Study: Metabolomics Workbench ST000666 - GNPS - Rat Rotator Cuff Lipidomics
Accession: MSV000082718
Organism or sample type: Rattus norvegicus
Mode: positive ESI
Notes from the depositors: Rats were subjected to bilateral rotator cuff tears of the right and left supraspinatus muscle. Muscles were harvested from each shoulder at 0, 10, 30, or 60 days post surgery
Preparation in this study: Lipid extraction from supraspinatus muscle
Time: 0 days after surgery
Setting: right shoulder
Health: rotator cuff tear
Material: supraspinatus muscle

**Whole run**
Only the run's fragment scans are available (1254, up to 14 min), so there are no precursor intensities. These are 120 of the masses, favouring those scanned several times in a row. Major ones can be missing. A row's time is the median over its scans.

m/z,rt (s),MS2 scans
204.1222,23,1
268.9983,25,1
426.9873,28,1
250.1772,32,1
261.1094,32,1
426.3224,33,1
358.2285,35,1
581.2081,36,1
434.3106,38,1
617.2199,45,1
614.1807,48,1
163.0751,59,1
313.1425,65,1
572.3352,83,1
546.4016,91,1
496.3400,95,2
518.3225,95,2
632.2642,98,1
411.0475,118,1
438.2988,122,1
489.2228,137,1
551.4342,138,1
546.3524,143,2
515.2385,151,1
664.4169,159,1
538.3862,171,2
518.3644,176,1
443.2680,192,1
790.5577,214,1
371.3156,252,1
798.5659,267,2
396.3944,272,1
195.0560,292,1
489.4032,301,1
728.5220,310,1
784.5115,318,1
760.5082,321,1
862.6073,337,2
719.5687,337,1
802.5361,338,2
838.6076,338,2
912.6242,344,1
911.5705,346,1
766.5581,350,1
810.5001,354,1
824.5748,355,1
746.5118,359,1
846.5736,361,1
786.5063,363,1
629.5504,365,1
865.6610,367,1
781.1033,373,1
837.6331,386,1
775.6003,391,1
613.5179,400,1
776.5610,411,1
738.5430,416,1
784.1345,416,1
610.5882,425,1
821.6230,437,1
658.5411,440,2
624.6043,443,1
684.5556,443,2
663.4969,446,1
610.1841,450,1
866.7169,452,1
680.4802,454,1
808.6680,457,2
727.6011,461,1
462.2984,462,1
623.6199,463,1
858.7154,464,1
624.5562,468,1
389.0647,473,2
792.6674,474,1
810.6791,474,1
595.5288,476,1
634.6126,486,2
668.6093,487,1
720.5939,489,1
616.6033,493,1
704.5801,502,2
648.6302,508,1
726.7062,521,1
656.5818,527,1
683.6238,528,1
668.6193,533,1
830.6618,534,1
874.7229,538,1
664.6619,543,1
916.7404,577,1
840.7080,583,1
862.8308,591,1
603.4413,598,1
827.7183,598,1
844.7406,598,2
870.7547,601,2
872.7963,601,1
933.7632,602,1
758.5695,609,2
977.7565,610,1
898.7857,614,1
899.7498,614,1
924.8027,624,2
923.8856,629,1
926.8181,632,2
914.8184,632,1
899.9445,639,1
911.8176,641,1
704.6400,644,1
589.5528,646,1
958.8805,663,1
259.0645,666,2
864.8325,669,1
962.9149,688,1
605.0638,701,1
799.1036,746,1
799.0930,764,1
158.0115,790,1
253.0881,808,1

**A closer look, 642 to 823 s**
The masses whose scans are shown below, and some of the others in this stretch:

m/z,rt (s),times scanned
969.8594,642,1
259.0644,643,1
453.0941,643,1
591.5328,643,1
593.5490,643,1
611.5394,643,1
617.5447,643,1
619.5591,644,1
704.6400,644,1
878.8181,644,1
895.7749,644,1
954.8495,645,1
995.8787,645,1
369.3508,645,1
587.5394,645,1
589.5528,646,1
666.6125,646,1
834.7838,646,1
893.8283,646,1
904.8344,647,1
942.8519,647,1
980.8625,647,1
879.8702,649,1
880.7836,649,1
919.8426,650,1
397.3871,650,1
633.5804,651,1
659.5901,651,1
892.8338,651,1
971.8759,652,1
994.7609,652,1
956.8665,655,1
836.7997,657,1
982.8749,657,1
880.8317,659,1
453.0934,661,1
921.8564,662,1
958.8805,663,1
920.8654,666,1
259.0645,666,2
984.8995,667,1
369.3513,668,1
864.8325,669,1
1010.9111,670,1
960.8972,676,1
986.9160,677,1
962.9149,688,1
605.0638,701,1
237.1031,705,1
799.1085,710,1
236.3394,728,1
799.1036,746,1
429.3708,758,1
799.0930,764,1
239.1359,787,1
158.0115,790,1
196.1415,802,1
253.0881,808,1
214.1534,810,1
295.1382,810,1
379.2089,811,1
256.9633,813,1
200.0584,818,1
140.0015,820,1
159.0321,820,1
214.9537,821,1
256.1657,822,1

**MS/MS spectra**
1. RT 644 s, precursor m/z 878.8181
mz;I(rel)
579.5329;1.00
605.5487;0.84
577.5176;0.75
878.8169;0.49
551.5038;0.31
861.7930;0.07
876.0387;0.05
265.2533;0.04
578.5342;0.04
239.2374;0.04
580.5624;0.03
Level 3: TG 52:1 | C55H104O6 | [M+NH4]+. Sum composition; the individual chains are not resolved.
Peaks:
- 551.5038 C35H67O4+
- 577.5176 C37H69O4+
- 579.5329 C37H71O4+
- 605.5487 C39H73O4+
- 861.7930 C55H105O6+ (NH3 lost)
- 878.8169 C55H108NO6+ (precursor)

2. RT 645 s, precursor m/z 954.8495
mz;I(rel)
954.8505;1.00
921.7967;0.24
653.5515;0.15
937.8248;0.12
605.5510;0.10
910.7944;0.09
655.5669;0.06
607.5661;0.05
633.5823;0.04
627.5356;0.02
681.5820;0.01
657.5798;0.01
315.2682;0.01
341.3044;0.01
[M+NH4]+ of TG 58:5, C61H108O6 (rule-based lipid annotation). Only the total of carbons and double bonds is known.
Peaks:
- 315.2682 C22H35O+
- 341.3044 C21H41O3+
- 605.5510 C39H73O4+
- 607.5661 C39H75O4+
- 627.5356 C41H71O4+
- 633.5823 C41H77O4+
- 653.5515 C43H73O4+
- 655.5669 C43H75O4+
- 657.5798 C43H77O4+
- 681.5820 C45H77O4+
- 910.7944 C59H106O6+•
- 937.8248 C61H109O6+ (NH3 lost)
- 954.8505 C61H112NO6+ (precursor)

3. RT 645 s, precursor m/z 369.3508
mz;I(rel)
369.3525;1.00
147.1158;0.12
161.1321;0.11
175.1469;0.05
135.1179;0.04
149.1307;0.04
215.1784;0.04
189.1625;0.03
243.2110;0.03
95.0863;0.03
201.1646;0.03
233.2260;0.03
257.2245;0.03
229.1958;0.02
Ion formula C27H45+; adduct and structure open. (p = 1.00). Class: Steroids and steroid derivatives.
Peaks:
- 95.0863 C7H11+
- 147.1158 C11H15+
- 161.1321 C12H17+
- 175.1469 C13H19+
- 189.1625 C14H21+
- 201.1646 C15H21+
- 215.1784 C16H23+
- 229.1958 C17H25+
- 233.2260 C17H29+
- 243.2110 C18H27+
- 257.2245 C19H29+
- 369.3525 C27H45+ (precursor)

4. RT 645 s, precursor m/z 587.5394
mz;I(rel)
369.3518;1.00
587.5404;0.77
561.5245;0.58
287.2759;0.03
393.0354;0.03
Candidate ion formulas, none certain: C39H71O3+ 0.84. Top candidate: [M+H]+ of C39H70O3. Under C39H71O3+: fragment formulas: 561.5245 C37H69O3+, 369.3518 C27H45+. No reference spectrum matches.

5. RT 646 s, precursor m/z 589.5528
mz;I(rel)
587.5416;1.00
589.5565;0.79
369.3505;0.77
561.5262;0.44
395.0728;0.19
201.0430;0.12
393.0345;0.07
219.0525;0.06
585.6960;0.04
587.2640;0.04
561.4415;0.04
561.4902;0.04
Candidate ion formulas, none certain: C39H73O3+ 0.12. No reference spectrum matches.

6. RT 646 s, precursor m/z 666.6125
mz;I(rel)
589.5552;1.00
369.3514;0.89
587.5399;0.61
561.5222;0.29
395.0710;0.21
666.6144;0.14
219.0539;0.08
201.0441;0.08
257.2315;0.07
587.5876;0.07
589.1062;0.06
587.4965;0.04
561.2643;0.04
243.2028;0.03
Likely inorganic or metal-containing ion. (p = 0.80)

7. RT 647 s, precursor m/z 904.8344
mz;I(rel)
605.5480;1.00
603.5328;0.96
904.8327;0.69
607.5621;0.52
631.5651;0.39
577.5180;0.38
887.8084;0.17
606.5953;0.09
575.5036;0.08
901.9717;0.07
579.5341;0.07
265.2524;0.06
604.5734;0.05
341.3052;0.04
Lipid: TG 54:2 (C57H106O6, [M+NH4]+). Only the total of carbons and double bonds is known.
Peaks:
- 265.2524 C18H33O+
- 575.5036 C37H67O4+
- 577.5180 C37H69O4+
- 579.5341 C37H71O4+
- 603.5328 C39H71O4+
- 605.5480 C39H73O4+
- 607.5621 C39H75O4+
- 631.5651 C41H75O4+
- 887.8084 C57H107O6+ (NH3 lost)
- 904.8327 C57H110NO6+ (precursor)

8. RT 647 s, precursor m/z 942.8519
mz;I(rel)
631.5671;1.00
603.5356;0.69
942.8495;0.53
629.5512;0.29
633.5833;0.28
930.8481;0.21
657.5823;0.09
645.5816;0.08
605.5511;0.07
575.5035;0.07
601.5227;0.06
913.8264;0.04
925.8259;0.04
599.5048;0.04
Ion formula C60H112NO6+; adduct and structure open. (p = 0.98). Class: Glycerolipids.
Peaks:
- 575.5035 C37H67O4+
- 603.5356 C39H71O4+
- 605.5511 C39H73O4+
- 629.5512 C41H73O4+
- 631.5671 C41H75O4+
- 633.5833 C41H77O4+
- 645.5816 C42H77O4+
- 657.5823 C43H77O4+
- 913.8264 C59H109O6+ (CH3N lost)
- 925.8259 C60H109O6+ (NH3 lost)
- 942.8495 C60H112NO6+ (precursor)

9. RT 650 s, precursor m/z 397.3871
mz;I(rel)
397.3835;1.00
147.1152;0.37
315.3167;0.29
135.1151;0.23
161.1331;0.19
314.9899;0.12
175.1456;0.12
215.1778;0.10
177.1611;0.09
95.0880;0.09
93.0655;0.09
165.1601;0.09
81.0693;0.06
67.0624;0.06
Low-mass fragments fit 161.1331 C12H17+, 81.0693 C6H9+. No formula scored well. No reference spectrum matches.

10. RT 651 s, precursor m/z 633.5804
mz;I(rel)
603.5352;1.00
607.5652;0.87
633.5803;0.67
Candidate ion formulas, none certain: C41H77O4+ 0.63. Top candidate: [M+H]+ of C41H76O4. Under C41H77O4+: fragment formulas: 607.5652 C39H75O4+, 603.5352 C39H71O4+. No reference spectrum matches.

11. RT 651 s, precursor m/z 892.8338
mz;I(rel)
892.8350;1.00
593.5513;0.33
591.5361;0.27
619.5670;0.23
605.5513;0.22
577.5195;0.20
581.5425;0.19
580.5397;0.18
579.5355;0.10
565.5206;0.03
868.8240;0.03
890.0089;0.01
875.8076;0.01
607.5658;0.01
[M+NH4]+ of TG 53:1, C56H106O6 (rule-based lipid annotation).
Peaks:
- 565.5206 C36H69O4+
- 577.5195 C37H69O4+
- 579.5355 C37H71O4+
- 591.5361 C38H71O4+
- 593.5513 C38H73O4+
- 605.5513 C39H73O4+
- 619.5670 C40H75O4+
- 892.8350 C56H110NO6+ (precursor)

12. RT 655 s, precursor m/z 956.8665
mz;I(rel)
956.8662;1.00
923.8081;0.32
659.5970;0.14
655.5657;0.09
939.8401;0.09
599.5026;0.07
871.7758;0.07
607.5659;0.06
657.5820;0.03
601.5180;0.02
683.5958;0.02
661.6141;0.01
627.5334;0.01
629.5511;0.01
Level 3: TG 58:4 | C61H110O6 | [M+NH4]+. Sum composition; the individual chains are not resolved.
Peaks:
- 599.5026 C39H67O4+
- 601.5180 C39H69O4+
- 607.5659 C39H75O4+
- 655.5657 C43H75O4+
- 657.5820 C43H77O4+
- 659.5970 C43H79O4+
- 661.6141 C43H81O4+
- 683.5958 C45H79O4+
- 871.7758 C56H103O6+ (C5H11N lost)
- 939.8401 C61H111O6+ (NH3 lost)
- 956.8662 C61H114NO6+ (precursor)

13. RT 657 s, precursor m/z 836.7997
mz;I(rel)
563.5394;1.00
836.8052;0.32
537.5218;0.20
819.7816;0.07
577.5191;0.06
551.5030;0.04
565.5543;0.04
Tentative composition C53H106NO5+.
Peaks:
- 537.5218 C35H69O3+
- 551.5030 C35H67O4+
- 563.5394 C37H71O3+
- 565.5543 C37H73O3+
- 819.7816 C53H103O5+ (NH3 lost)
- 836.8052 C53H106NO5+ (precursor)

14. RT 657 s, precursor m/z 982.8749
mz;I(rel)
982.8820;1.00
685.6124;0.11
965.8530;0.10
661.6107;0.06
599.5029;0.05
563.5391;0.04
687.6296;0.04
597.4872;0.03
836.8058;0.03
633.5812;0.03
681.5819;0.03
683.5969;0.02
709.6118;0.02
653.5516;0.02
Ion formula C63H116NO6+; adduct and structure open. (p = 0.99). Class: Glycerolipids.
Peaks:
- 563.5391 C37H71O3+
- 597.4872 C39H65O4+
- 599.5029 C39H67O4+
- 633.5812 C41H77O4+
- 653.5516 C43H73O4+
- 661.6107 C43H81O4+
- 681.5819 C45H77O4+
- 683.5969 C45H79O4+
- 685.6124 C45H81O4+
- 687.6296 C45H83O4+
- 709.6118 C47H81O4+
- 836.8058 C53H106NO5+
- 965.8530 C63H113O6+ (NH3 lost)
- 982.8820 C63H116NO6+ (precursor)

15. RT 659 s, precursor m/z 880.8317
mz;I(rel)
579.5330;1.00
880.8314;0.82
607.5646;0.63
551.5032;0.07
Level 3: TG 52:0 | C55H106O6 | [M+NH4]+.
Peaks:
- 551.5032 C35H67O4+
- 579.5330 C37H71O4+
- 607.5646 C39H75O4+
- 880.8314 C55H110NO6+ (precursor)

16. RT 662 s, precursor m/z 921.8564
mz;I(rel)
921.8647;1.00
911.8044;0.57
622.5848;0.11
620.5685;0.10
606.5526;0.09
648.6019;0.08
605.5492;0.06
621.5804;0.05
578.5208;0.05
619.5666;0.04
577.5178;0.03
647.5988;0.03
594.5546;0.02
Tentative composition C57H113N2O6+. This ion alone may not settle the call.

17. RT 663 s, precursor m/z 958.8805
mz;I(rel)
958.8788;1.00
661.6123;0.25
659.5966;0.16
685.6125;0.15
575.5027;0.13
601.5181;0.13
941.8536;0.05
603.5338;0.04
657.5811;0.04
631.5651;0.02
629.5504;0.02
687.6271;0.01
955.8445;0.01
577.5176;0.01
triacylglycerol; TG 58:3; C61H112O6; [M+NH4]+. Only the total of carbons and double bonds is known.
Peaks:
- 575.5027 C37H67O4+
- 601.5181 C39H69O4+
- 603.5338 C39H71O4+
- 629.5504 C41H73O4+
- 631.5651 C41H75O4+
- 657.5811 C43H77O4+
- 659.5966 C43H79O4+
- 661.6123 C43H81O4+
- 685.6125 C45H81O4+
- 687.6271 C45H83O4+
- 941.8536 C61H113O6+ (NH3 lost)
- 958.8788 C61H116NO6+ (precursor)

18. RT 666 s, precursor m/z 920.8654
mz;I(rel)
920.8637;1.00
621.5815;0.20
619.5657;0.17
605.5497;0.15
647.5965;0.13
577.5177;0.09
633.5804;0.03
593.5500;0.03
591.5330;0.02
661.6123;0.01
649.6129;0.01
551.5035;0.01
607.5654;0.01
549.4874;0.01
Level 3: TG 55:1 | C58H110O6 | [M+NH4]+.
Peaks:
- 549.4874 C35H65O4+
- 551.5035 C35H67O4+
- 577.5177 C37H69O4+
- 591.5330 C38H71O4+
- 593.5500 C38H73O4+
- 605.5497 C39H73O4+
- 607.5654 C39H75O4+
- 619.5657 C40H75O4+
- 621.5815 C40H77O4+
- 633.5804 C41H77O4+
- 647.5965 C42H79O4+
- 649.6129 C42H81O4+
- 661.6123 C43H81O4+
- 920.8637 C58H114NO6+ (precursor)

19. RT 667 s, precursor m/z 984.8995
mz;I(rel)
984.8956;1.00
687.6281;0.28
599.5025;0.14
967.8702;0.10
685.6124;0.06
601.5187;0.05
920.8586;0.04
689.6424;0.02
Lipid: TG 60:4 (C63H114O6, [M+NH4]+).
Peaks:
- 599.5025 C39H67O4+
- 601.5187 C39H69O4+
- 685.6124 C45H81O4+
- 687.6281 C45H83O4+
- 689.6424 C45H85O4+
- 920.8586 C58H114NO6+ (C5H4 lost)
- 967.8702 C63H115O6+ (NH3 lost)
- 984.8956 C63H118NO6+ (precursor)

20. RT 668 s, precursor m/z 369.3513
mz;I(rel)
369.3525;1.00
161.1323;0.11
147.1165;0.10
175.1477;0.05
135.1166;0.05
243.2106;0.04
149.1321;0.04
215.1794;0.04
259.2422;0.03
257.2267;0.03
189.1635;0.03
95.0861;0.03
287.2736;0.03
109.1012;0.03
Ion formula C27H45+; adduct and structure open. (p = 1.00).
Peaks:
- 95.0861 C7H11+
- 109.1012 C8H13+
- 135.1166 C10H15+
- 147.1165 C11H15+
- 149.1321 C11H17+
- 161.1323 C12H17+
- 175.1477 C13H19+
- 189.1635 C14H21+
- 215.1794 C16H23+
- 243.2106 C18H27+
- 257.2267 C19H29+
- 259.2422 C19H31+
- 287.2736 C21H35+ (C6H10 lost)
- 369.3525 C27H45+ (precursor)

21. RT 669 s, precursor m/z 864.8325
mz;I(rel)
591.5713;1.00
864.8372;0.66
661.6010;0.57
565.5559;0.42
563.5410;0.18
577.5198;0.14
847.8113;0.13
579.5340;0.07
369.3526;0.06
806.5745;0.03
Tentative composition C55H110NO5+.
Peaks:
- 369.3526 C27H45+
- 563.5410 C37H71O3+
- 565.5559 C37H73O3+
- 579.5340 C37H71O4+
- 591.5713 C39H75O3+
- 847.8113 C55H107O5+ (NH3 lost)
- 864.8372 C55H110NO5+ (precursor)

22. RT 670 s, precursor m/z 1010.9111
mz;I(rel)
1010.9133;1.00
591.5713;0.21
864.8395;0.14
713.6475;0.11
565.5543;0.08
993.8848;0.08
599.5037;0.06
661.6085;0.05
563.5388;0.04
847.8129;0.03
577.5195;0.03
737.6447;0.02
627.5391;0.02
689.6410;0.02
Ion formula C65H120NO6+; adduct and structure open. (p = 0.93).
Peaks:
- 563.5388 C37H71O3+
- 565.5543 C37H73O3+
- 577.5195 C37H69O4+
- 591.5713 C39H75O3+
- 599.5037 C39H67O4+
- 661.6085 C43H81O4+
- 689.6410 C45H85O4+
- 713.6475 C47H85O4+
- 737.6447 C49H85O4+
- 847.8129 C55H107O5+
- 864.8395 C55H110NO5+
- 993.8848 C65H117O6+ (NH3 lost)
- 1010.9133 C65H120NO6+ (precursor)

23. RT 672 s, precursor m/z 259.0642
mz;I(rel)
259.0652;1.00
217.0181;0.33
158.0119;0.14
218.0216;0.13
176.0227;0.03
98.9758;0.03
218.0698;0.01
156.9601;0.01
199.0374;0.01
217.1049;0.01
Likely iron adduct ion: FeC13H17NO+. (p = 0.67)

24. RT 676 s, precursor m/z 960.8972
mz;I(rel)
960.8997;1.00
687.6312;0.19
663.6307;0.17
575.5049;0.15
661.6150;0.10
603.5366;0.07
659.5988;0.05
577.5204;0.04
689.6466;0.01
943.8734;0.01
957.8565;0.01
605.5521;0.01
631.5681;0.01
Lipid: TG 58:2 (C61H114O6, [M+NH4]+). Only the total of carbons and double bonds is known.
Peaks:
- 575.5049 C37H67O4+
- 577.5204 C37H69O4+
- 603.5366 C39H71O4+
- 659.5988 C43H79O4+
- 661.6150 C43H81O4+
- 663.6307 C43H83O4+
- 687.6312 C45H83O4+
- 689.6466 C45H85O4+
- 943.8734 C61H115O6+ (NH3 lost)
- 960.8997 C61H118NO6+ (precursor)

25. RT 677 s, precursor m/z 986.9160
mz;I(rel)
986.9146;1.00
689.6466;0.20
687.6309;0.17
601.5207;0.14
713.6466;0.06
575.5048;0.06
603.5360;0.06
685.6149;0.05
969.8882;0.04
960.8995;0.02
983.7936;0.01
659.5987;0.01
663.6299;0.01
triacylglycerol; TG 60:3; C63H116O6; [M+NH4]+.
Peaks:
- 575.5048 C37H67O4+
- 601.5207 C39H69O4+
- 603.5360 C39H71O4+
- 685.6149 C45H81O4+
- 687.6309 C45H83O4+
- 689.6466 C45H85O4+
- 713.6466 C47H85O4+
- 960.8995 C61H118NO6+ (C2H2 lost)
- 969.8882 C63H117O6+ (NH3 lost)
- 986.9146 C63H120NO6+ (precursor)

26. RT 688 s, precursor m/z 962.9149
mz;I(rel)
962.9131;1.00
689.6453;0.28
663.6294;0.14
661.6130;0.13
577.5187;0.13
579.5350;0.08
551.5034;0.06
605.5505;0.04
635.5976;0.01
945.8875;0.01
triacylglycerol; TG 58:1; C61H116O6; [M+NH4]+. Sum composition; the individual chains are not resolved.
Peaks:
- 551.5034 C35H67O4+
- 577.5187 C37H69O4+
- 579.5350 C37H71O4+
- 605.5505 C39H73O4+
- 661.6130 C43H81O4+
- 663.6294 C43H83O4+
- 689.6453 C45H85O4+
- 962.9131 C61H120NO6+ (precursor)

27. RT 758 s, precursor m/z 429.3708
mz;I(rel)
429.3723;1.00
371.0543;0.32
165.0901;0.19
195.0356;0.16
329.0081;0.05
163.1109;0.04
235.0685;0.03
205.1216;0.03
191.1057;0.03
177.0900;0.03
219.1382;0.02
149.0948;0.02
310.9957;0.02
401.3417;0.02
C29H49O2+; most likely C29H48O2 as [M+H]+. No structure assigned.

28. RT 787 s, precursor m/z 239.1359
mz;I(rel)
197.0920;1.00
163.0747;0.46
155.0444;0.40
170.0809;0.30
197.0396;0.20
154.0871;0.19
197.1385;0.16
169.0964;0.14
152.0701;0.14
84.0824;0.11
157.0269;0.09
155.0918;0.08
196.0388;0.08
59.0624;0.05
No formula scored well. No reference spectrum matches.

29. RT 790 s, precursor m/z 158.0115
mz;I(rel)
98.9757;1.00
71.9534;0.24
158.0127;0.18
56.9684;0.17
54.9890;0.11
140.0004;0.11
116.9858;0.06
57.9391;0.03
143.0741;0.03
Likely inorganic or metal-containing ion. (p = 0.80)

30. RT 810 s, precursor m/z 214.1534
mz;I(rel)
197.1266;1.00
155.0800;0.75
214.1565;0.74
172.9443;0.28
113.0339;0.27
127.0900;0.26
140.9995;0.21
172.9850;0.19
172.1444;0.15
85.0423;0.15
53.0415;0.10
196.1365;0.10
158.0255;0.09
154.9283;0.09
Precursor loses NH3 to 197.1266, C3H9N to 155.0800. Low-mass fragments fit 113.0339 C4H5N2O2+. No formula scored well. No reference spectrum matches.

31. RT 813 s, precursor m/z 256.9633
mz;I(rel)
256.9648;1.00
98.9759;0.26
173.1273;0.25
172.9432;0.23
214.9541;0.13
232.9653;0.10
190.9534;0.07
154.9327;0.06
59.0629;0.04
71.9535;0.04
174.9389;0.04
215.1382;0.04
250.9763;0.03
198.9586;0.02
Likely inorganic or metal-containing ion. (p = 0.80)

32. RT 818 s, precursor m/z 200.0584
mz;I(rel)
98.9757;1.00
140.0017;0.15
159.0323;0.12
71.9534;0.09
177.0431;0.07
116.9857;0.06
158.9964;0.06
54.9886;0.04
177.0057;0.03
Likely calcium adduct ion: CaC7H14NO3+. (p = 0.58)

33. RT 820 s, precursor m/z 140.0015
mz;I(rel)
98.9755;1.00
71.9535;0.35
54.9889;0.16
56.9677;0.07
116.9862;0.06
Likely inorganic or metal-containing ion. (p = 0.80)

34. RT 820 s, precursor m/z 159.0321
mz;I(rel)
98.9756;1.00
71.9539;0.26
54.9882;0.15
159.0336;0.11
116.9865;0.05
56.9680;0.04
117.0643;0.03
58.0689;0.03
Likely inorganic or metal-containing ion. (p = 0.80)

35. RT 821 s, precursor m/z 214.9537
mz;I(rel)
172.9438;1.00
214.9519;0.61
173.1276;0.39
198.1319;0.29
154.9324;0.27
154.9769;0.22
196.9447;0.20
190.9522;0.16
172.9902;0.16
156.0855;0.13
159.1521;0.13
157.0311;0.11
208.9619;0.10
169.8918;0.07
Likely inorganic or metal-containing ion. (p = 0.80)

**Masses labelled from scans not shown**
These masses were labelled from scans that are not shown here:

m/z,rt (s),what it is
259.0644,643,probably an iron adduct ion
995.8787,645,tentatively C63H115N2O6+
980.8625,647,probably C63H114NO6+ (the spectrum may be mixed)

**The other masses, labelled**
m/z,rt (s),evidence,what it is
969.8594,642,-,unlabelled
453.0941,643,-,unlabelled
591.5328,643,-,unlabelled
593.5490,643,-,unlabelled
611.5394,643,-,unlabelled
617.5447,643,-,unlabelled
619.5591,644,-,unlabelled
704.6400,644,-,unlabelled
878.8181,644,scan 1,"TG 52:1, C55H104O6 [M+NH4]+"
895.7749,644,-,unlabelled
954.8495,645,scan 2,"TG 58:5, C61H108O6 [M+NH4]+"
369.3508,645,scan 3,C27H45+
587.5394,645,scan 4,unlabelled
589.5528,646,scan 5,unlabelled
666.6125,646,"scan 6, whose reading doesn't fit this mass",unlabelled
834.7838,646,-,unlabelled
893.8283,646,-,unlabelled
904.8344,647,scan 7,"TG 54:2, C57H106O6 [M+NH4]+"
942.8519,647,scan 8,C60H112NO6+
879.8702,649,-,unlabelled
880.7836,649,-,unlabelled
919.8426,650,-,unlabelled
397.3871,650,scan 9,unlabelled
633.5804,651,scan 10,unlabelled
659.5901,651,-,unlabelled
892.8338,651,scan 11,"TG 53:1, C56H106O6 [M+NH4]+"
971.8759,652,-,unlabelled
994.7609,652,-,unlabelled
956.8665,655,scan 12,"TG 58:4, C61H110O6 [M+NH4]+"
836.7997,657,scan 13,tentatively C53H106NO5+
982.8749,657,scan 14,C63H116NO6+
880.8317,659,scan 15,"TG 52:0, C55H106O6 [M+NH4]+"
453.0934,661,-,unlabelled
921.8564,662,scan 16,tentatively C57H113N2O6+
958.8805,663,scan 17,"TG 58:3, C61H112O6 [M+NH4]+"
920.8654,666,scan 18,"TG 55:1, C58H110O6 [M+NH4]+"
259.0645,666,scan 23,probably an iron adduct ion
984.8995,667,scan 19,"TG 60:4, C63H114O6 [M+NH4]+"
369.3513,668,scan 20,C27H45+
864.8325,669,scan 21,tentatively C55H110NO5+
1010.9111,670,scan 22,C65H120NO6+
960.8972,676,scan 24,"TG 58:2, C61H114O6 [M+NH4]+"
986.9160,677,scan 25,"TG 60:3, C63H116O6 [M+NH4]+"
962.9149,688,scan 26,"TG 58:1, C61H116O6 [M+NH4]+"
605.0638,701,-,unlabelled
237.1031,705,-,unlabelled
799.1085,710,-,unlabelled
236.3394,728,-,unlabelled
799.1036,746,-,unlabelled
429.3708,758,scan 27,probably C29H48O2 [M+H]+
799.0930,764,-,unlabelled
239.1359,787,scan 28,unlabelled
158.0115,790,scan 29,probably an inorganic or metal-containing ion
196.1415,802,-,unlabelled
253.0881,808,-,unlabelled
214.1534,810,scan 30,unlabelled
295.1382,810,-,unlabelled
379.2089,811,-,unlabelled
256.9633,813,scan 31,probably an inorganic or metal-containing ion
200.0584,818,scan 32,probably a calcium adduct ion
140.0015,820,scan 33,probably an inorganic or metal-containing ion
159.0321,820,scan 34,probably an inorganic or metal-containing ion
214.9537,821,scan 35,probably an inorganic or metal-containing ion
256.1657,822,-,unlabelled